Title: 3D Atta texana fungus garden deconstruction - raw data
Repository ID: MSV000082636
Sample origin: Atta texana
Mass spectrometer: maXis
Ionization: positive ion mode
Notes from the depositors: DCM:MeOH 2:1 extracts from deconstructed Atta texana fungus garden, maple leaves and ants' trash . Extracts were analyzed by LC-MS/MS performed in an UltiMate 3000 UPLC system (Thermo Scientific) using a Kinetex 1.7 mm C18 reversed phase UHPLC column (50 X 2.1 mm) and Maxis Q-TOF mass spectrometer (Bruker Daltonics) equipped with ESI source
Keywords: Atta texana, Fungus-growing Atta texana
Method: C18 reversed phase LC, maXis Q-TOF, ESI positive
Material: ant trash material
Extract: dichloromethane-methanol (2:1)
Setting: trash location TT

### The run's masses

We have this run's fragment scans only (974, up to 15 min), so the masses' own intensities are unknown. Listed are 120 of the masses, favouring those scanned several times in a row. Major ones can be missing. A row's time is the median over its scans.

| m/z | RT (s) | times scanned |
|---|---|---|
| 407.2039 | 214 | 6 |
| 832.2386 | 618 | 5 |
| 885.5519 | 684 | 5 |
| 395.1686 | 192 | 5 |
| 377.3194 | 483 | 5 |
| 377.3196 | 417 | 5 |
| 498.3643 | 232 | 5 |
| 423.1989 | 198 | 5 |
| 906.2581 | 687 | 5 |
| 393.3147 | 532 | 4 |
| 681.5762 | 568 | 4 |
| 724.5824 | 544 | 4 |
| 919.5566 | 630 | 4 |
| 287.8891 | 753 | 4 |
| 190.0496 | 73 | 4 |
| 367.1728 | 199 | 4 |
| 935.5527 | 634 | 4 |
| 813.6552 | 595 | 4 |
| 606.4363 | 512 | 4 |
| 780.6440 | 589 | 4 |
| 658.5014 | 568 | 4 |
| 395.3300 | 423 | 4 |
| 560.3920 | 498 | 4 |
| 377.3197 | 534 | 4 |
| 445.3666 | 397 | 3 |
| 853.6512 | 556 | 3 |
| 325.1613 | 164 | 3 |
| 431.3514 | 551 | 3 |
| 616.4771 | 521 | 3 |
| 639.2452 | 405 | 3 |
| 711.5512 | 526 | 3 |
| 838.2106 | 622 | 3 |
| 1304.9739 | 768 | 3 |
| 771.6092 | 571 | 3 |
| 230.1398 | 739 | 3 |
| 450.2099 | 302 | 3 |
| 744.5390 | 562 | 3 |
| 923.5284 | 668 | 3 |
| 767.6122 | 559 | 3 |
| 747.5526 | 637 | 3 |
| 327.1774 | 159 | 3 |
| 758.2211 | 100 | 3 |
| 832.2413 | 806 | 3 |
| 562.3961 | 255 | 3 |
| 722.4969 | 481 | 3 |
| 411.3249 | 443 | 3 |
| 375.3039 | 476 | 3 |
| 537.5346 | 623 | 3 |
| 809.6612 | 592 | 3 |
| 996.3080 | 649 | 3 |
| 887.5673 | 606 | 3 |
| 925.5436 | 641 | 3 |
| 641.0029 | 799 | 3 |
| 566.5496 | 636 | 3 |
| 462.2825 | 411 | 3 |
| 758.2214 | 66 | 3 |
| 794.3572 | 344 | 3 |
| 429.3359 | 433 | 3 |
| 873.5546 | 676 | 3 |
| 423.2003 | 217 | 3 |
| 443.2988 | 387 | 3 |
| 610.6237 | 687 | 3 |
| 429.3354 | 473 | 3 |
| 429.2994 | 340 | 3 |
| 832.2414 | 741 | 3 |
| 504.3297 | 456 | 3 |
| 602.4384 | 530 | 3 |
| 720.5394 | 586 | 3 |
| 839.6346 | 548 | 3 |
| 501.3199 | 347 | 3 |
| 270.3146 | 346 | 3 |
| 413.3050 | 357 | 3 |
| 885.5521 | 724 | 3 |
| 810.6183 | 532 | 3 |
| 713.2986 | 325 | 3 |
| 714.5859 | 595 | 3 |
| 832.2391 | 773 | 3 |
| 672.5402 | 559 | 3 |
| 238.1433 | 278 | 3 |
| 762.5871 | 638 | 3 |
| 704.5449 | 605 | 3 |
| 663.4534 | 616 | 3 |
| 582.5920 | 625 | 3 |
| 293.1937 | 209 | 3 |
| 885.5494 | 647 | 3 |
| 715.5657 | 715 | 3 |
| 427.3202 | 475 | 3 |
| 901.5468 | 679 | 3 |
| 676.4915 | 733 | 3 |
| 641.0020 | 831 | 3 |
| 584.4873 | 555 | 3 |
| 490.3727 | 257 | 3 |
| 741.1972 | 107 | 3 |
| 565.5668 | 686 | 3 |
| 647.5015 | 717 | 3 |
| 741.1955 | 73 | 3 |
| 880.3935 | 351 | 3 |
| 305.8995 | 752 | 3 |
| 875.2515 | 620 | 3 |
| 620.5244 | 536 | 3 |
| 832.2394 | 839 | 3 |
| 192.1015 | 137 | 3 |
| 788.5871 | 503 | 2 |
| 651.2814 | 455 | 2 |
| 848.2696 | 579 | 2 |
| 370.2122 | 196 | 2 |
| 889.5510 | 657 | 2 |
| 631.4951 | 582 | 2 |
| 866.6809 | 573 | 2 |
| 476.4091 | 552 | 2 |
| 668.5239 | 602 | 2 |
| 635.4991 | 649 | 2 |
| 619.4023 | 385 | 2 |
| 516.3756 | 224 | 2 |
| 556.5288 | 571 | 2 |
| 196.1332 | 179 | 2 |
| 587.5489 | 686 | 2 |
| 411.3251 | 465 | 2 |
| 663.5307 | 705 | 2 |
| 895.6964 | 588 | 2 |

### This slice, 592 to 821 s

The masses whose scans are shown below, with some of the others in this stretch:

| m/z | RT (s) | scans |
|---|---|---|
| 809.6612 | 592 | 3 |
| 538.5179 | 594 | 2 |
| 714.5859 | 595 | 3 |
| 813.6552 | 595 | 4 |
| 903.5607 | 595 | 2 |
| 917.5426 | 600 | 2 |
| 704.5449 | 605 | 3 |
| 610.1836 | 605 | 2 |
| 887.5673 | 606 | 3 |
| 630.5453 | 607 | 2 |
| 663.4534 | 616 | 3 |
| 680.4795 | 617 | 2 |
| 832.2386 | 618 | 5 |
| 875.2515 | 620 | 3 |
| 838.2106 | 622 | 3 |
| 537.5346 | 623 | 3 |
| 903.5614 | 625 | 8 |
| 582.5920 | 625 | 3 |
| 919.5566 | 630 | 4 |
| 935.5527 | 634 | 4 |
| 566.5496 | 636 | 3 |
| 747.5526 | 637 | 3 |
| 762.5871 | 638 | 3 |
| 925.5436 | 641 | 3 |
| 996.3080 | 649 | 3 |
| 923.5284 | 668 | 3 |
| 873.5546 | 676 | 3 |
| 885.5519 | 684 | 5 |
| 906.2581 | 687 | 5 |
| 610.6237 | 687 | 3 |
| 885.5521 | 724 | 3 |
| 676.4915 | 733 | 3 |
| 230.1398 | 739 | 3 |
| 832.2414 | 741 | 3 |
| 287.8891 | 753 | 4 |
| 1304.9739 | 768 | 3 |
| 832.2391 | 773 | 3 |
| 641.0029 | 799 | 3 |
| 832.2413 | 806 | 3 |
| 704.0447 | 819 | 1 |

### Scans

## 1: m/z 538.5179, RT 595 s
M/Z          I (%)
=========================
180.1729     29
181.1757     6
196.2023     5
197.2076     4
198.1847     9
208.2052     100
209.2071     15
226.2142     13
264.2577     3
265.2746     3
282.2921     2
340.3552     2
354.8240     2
Ion formula probably C34H68NO3+. Estimated probability 0.90. Class: Sphingolipids. A better scan would help confirm this.
Assigned peaks: 198.1847 C12H24NO+; 208.2052 C14H26N+

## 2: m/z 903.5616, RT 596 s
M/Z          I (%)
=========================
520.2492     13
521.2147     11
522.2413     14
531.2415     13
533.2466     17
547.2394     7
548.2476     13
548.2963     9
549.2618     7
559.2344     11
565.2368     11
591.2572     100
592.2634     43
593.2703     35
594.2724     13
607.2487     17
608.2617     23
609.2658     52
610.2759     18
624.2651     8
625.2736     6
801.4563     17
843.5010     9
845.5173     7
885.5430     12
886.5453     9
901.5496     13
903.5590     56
Ion C55H75N4O7+, likely [M+H]+ of C55H74N4O7; structure open. Estimated probability 0.82.
Assigned peaks: 520.2492 C34H34NO4+; 521.2147 C28H31N3O7+•; 522.2413 C34H34O5+•; 531.2415 C35H33NO4+•; 559.2344 C34H31N4O4+; 591.2572 C35H35N4O5+; 608.2617 C37H38NO7+; 610.2759 C35H38N4O6+•; 801.4563 C49H61N4O6+ (C6H14O lost); 843.5010 C52H67N4O6+ (C3H8O lost); 845.5173 C52H69N4O6+ (C3H6O lost); 903.5590 C55H75N4O7+ precursor

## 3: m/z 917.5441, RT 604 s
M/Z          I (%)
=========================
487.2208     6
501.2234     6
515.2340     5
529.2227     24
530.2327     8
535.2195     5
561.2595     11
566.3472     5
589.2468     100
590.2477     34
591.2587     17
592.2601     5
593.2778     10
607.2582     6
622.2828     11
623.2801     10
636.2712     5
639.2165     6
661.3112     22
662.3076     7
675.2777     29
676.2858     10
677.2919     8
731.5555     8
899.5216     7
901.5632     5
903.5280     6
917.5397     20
Ion formula probably C55H73N4O8+. A better scan would help confirm this. Estimated probability 0.72.
Assigned peaks: 515.2340 C34H31N2O3+; 530.2327 C35H32NO4+; 561.2595 C32H37N2O7+; 566.3472 C34H48NO6+; 589.2468 C35H33N4O5+; 591.2587 C35H35N4O5+; 593.2778 C35H37N4O5+; 636.2712 C37H38N3O7+; 661.3112 C40H43N3O6+•; 662.3076 C41H44NO7+; 675.2777 C39H39N4O7+; 676.2858 C39H40N4O7+•; 903.5280 C54H71N4O8+ (CH2 lost); 917.5397 C55H73N4O8+ precursor

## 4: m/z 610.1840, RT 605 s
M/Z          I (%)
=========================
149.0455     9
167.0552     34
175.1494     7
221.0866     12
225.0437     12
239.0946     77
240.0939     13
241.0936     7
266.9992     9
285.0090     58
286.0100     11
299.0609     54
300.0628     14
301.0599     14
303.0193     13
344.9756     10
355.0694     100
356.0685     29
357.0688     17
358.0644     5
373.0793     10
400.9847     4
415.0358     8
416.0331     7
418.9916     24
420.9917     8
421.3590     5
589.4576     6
Reads as siloxane background ion. A better scan would help confirm this. Estimated probability 0.93.

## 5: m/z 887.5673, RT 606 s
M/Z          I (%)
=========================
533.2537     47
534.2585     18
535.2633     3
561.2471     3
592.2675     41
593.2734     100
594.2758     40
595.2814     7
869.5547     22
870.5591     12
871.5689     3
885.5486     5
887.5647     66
Ion C55H75N4O6+, likely [M+H]+ of C55H74N4O6; structure open. Estimated probability 0.98. Class: Tetrapyrroles and derivatives.
Assigned peaks: 533.2537 C33H33N4O3+; 592.2675 C37H38NO6+; 593.2734 C35H37N4O5+; 869.5547 C55H73N4O5+ (H2O lost); 887.5647 C55H75N4O6+ precursor

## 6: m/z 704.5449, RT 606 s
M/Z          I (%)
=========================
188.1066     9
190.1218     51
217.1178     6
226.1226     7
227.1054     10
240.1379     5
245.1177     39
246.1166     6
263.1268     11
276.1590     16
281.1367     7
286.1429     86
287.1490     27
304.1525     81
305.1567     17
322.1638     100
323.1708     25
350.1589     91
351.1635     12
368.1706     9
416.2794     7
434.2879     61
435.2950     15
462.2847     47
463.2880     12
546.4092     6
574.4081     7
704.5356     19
Tentative formulas, best first: C42H74NO7+, score 0.83. The first would be C42H73NO7 as [M+H]+. Under C42H74NO7+: fragment formulas: 574.4081 C34H56NO6+, 462.2847 C26H40NO6+, 434.2879 C25H40NO5+, 416.2794 C25H38NO4+, 368.1706 C18H26NO7+, 350.1589 C18H24NO6+, 322.1638 C17H24NO5+, 304.1525 C17H22NO4+, 286.1429 C17H20NO3+, 281.1367 C15H21O5+, 276.1590 C16H22NO3+, 263.1268 C15H19O4+, 245.1177 C15H17O3+, 240.1379 C16H18NO+, 227.1054 C15H15O2+, 226.1226 C15H16NO+, 190.1218 C12H16NO+, 188.1066 C12H14NO+.

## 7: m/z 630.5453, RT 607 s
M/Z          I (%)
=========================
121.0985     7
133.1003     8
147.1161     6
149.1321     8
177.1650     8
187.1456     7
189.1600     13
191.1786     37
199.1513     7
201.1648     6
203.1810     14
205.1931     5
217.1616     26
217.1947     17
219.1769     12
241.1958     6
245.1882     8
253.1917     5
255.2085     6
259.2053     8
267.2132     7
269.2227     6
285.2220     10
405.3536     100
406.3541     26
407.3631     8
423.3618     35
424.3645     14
Ion formula probably C40H72NO4+. A better scan would help confirm this. Some main peaks are unassigned, so the spectrum may be mixed.

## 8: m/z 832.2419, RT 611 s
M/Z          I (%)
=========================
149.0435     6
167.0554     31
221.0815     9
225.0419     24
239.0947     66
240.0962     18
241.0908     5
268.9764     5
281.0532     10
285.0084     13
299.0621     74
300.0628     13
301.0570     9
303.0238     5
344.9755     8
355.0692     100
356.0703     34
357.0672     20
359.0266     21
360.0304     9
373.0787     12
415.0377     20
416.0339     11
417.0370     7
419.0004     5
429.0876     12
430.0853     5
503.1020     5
Reads as siloxane background ion. Estimated probability 0.95.

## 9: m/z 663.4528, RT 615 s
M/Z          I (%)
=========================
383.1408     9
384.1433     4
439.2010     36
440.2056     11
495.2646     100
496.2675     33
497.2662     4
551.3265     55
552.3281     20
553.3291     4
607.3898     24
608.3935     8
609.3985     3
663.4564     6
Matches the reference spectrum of Tris(2,4-di-tert-butylphenyl)phosphate. Formula C42H63O4P, ion [M+H]+, structure c1(C(C)(C)C)cc(C(C)(C)C)ccc1OP(=O)(Oc1ccc(C(C)(C)C)cc1C(C)(C)C)Oc1ccc(C(C)(C)C)cc1C(C)(C)C. No standard was run, so an isomer is possible. Class: Organic phosphoric acids and derivatives.
Assigned peaks: 383.1408 C22H24O4P+; 439.2010 C26H32O4P+; 495.2646 C30H40O4P+ (C12H24 lost); 551.3265 C34H48O4P+ (C8H16 lost); 607.3898 C38H56O4P+ (C4H8 lost); 663.4564 C42H64O4P+ precursor

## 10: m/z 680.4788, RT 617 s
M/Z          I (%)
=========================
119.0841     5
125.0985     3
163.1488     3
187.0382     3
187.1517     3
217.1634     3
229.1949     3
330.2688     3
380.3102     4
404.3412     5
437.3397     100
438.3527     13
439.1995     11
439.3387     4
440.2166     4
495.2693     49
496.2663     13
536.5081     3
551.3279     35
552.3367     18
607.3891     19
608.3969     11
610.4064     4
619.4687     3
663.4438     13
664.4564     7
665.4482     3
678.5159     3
Comes out with scan 9, and the two masses fit one molecule, C42H63O4P, as [M+H]+ there and [M+NH4]+ here. So this ion is probably C42H67NO4P+.

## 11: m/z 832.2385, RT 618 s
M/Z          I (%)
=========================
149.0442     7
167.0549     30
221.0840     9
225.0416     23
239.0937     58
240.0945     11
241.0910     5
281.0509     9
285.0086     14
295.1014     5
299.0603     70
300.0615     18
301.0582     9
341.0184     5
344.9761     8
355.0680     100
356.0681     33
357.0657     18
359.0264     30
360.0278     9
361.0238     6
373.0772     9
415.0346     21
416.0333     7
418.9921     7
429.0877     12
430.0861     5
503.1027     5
Reads as siloxane background ion. Estimated probability 0.95.

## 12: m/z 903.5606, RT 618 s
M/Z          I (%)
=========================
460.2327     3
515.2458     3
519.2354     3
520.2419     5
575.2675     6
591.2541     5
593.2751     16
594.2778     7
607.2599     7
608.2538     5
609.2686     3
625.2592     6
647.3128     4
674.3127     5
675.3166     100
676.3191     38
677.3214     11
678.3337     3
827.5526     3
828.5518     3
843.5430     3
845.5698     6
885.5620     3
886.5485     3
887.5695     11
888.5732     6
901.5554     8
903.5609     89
Ion C55H75N4O7+, likely [M+H]+ of C55H74N4O7; structure open. A better scan would help confirm this. Estimated probability 0.77.
Ranked candidates for C55H74N4O7 [M+H]+: 0.05 CCC1=C(C)C2=NC1=CC1=C(C)C3=C(O)C(O)(C(=O)OC)C(=C4NC(=CC5=NC(=C2)C(C(C)=O)=C5C)C(C)C4CCC(=O)OCC=C(C)CCCC(C)CCCC(C)CCCC(C)C)C3=N1; 0.05 C=Cc1c(C)c2cc3nc(c4c5nc(cc6[nH]c(cc1[nH]2)c(C)c6CC)C(C)=C5C(=O)OC4(O)C(=O)OC)C(CCC(=O)OCC=C(C)CCCC(C)CCCC(C)CCCC(C)C)C3C; 0.90 other
Assigned peaks: 520.2419 C29H34N3O6+; 575.2675 C35H35N4O4+; 593.2751 C35H37N4O5+; 674.3127 C42H44NO7+; 675.3166 C40H43N4O6+

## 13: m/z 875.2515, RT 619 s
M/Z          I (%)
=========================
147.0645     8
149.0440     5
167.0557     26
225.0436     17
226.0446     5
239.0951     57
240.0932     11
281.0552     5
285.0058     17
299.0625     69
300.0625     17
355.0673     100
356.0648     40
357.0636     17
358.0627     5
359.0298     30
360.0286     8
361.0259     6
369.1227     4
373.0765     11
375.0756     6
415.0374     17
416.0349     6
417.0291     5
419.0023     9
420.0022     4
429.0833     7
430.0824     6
Reads as siloxane background ion. Estimated probability 0.95.

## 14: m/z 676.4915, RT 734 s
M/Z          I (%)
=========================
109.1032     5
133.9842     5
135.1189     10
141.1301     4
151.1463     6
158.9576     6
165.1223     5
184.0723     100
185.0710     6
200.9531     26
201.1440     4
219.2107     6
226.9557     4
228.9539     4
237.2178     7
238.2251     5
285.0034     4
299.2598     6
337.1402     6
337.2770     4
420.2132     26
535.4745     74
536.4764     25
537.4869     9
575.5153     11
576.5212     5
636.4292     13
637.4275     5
Composition C36H71NO8P+; not identified further. Estimated probability 0.99. Class: Glycerophospholipids.
Assigned peaks: 184.0723 C5H15NO4P+; 219.2107 C16H27+; 337.1402 C14H26O7P+; 420.2132 C19H35NO7P+; 537.4869 C34H65O4+ (C2H6NO4P lost)

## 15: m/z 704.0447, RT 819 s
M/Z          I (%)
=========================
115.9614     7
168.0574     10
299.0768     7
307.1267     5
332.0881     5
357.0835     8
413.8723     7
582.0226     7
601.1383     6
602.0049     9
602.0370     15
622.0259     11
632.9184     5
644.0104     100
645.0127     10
Formula C20H22FN5O18S2 ([M+H]+), rings plus double bonds: 12. No structure assigned.
Assigned peaks: 115.9614 C3H2NS2+; 168.0574 C7H7FN3O+; 602.0049 C17H17FN3O16S2+ (C3H6N2O2 lost)

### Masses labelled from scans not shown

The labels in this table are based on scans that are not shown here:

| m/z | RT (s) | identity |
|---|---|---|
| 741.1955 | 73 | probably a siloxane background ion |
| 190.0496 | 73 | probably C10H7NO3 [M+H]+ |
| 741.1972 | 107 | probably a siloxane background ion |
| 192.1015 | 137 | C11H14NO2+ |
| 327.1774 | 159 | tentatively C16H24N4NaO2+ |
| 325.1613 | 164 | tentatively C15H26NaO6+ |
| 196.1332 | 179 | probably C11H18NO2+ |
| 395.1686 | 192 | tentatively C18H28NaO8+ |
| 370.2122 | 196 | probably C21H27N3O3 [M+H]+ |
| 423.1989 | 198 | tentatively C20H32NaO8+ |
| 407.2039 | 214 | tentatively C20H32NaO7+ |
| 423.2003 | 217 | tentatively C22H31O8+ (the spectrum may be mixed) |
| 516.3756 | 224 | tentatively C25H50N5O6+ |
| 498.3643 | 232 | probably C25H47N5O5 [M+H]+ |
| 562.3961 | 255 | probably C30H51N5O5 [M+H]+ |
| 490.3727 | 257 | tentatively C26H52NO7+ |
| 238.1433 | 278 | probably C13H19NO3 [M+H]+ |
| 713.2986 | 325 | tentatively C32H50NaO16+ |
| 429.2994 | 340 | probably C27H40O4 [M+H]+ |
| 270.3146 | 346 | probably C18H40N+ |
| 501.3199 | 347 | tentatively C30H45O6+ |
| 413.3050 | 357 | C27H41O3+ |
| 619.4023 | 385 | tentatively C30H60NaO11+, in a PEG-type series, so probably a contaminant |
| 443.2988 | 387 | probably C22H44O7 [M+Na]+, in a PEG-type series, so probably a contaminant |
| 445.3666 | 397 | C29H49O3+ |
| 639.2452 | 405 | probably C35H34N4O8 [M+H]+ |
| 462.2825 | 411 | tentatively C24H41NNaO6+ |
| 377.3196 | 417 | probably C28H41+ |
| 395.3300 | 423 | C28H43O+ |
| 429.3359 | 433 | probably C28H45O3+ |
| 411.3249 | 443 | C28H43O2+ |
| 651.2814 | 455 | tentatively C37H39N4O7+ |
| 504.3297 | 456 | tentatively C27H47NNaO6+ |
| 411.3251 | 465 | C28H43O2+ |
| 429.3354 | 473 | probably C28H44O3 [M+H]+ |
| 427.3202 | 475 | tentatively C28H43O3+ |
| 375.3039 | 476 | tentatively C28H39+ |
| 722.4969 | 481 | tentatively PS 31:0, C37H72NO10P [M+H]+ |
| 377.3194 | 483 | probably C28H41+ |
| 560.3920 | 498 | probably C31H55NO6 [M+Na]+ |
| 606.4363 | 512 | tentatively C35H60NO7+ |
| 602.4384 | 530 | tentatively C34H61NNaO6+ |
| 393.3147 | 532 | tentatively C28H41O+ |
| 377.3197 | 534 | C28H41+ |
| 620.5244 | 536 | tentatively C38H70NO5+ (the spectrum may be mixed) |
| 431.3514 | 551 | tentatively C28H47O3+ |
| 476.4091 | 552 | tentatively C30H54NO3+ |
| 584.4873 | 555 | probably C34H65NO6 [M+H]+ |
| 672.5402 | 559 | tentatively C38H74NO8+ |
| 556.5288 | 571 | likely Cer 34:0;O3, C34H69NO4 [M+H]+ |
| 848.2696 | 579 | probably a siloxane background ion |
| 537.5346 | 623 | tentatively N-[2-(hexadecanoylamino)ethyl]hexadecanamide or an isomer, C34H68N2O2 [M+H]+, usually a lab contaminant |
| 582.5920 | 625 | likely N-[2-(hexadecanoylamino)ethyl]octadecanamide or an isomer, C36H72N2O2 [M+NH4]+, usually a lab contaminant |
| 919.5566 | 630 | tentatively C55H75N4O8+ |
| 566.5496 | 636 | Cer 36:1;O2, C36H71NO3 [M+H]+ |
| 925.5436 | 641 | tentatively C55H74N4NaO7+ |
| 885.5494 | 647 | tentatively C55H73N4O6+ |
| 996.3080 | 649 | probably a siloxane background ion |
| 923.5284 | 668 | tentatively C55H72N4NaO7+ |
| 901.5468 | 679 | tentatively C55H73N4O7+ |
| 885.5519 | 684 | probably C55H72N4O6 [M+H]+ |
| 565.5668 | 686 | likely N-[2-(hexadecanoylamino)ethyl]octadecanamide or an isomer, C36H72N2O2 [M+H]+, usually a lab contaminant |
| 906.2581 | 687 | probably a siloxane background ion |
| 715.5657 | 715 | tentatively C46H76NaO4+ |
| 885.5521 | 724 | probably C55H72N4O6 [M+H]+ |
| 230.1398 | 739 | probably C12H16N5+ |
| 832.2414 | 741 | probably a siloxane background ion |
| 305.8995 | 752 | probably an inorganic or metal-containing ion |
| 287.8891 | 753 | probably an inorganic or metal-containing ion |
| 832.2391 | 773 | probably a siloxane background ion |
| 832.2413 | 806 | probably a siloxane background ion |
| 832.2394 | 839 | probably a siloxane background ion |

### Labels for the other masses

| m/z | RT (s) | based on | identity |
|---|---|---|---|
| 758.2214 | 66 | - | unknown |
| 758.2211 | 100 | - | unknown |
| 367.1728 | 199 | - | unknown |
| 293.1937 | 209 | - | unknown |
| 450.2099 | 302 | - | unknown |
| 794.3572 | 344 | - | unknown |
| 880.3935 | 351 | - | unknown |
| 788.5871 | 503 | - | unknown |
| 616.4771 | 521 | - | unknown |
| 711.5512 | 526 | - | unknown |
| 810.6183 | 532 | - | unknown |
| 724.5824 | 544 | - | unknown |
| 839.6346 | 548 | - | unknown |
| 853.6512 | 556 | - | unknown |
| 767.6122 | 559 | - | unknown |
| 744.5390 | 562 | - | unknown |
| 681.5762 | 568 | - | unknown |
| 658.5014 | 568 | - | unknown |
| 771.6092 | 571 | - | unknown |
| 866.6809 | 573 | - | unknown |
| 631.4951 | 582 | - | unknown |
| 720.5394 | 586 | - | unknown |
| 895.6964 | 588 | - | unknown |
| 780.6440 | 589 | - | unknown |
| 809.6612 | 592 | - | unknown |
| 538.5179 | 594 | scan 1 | tentatively C34H68NO3+ |
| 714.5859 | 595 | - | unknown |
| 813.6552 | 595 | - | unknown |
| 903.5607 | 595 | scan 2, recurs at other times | probably C55H74N4O7 [M+H]+ (perhaps background, or a peak's tail) |
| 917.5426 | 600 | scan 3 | tentatively C55H73N4O8+ |
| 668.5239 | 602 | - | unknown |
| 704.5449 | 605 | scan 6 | unknown |
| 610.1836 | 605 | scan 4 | probably a siloxane background ion |
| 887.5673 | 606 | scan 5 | probably C55H74N4O6 [M+H]+ |
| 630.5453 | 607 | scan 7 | tentatively C40H72NO4+ (the spectrum may be mixed) |
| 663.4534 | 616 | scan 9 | putatively Tris(2,4-di-tert-butylphenyl)phosphate, C42H63O4P [M+H]+, usually a lab contaminant |
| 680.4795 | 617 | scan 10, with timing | probably [M+NH4]+ of the molecule that gives 663.4534 (putatively Tris(2,4-di-tert-butylphenyl)phosphate), usually a lab contaminant |
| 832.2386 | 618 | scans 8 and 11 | probably a siloxane background ion |
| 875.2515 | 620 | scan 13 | probably a siloxane background ion |
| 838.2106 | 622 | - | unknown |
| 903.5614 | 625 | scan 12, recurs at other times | probably C55H74N4O7 [M+H]+ (perhaps background, or a peak's tail) |
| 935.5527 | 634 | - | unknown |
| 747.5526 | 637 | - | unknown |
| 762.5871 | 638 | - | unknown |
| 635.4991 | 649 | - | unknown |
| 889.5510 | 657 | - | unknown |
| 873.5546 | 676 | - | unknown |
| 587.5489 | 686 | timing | probably [M+Na]+ of the molecule that gives 565.5668 (likely N-[2-(hexadecanoylamino)ethyl]octadecanamide or an isomer), usually a lab contaminant |
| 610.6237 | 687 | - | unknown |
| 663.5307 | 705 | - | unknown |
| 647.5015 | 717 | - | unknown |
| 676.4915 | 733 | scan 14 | C36H71NO8P+ |
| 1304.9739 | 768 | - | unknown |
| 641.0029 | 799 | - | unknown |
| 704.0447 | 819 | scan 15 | probably C20H22FN5O18S2 [M+H]+ |
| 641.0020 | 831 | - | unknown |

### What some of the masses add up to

- At 616 s, 2 masses probably come from one molecule, putatively Tris(2,4-di-tert-butylphenyl)phosphate (C42H63O4P), usually a lab contaminant: 663.4534 [M+H]+ and 680.4795 [M+NH4]+.
- At 686 s, 2 masses probably come from one molecule, likely N-[2-(hexadecanoylamino)ethyl]octadecanamide or an isomer (C36H72N2O2), usually a lab contaminant: 565.5668 [M+H]+ and 587.5489 [M+Na]+.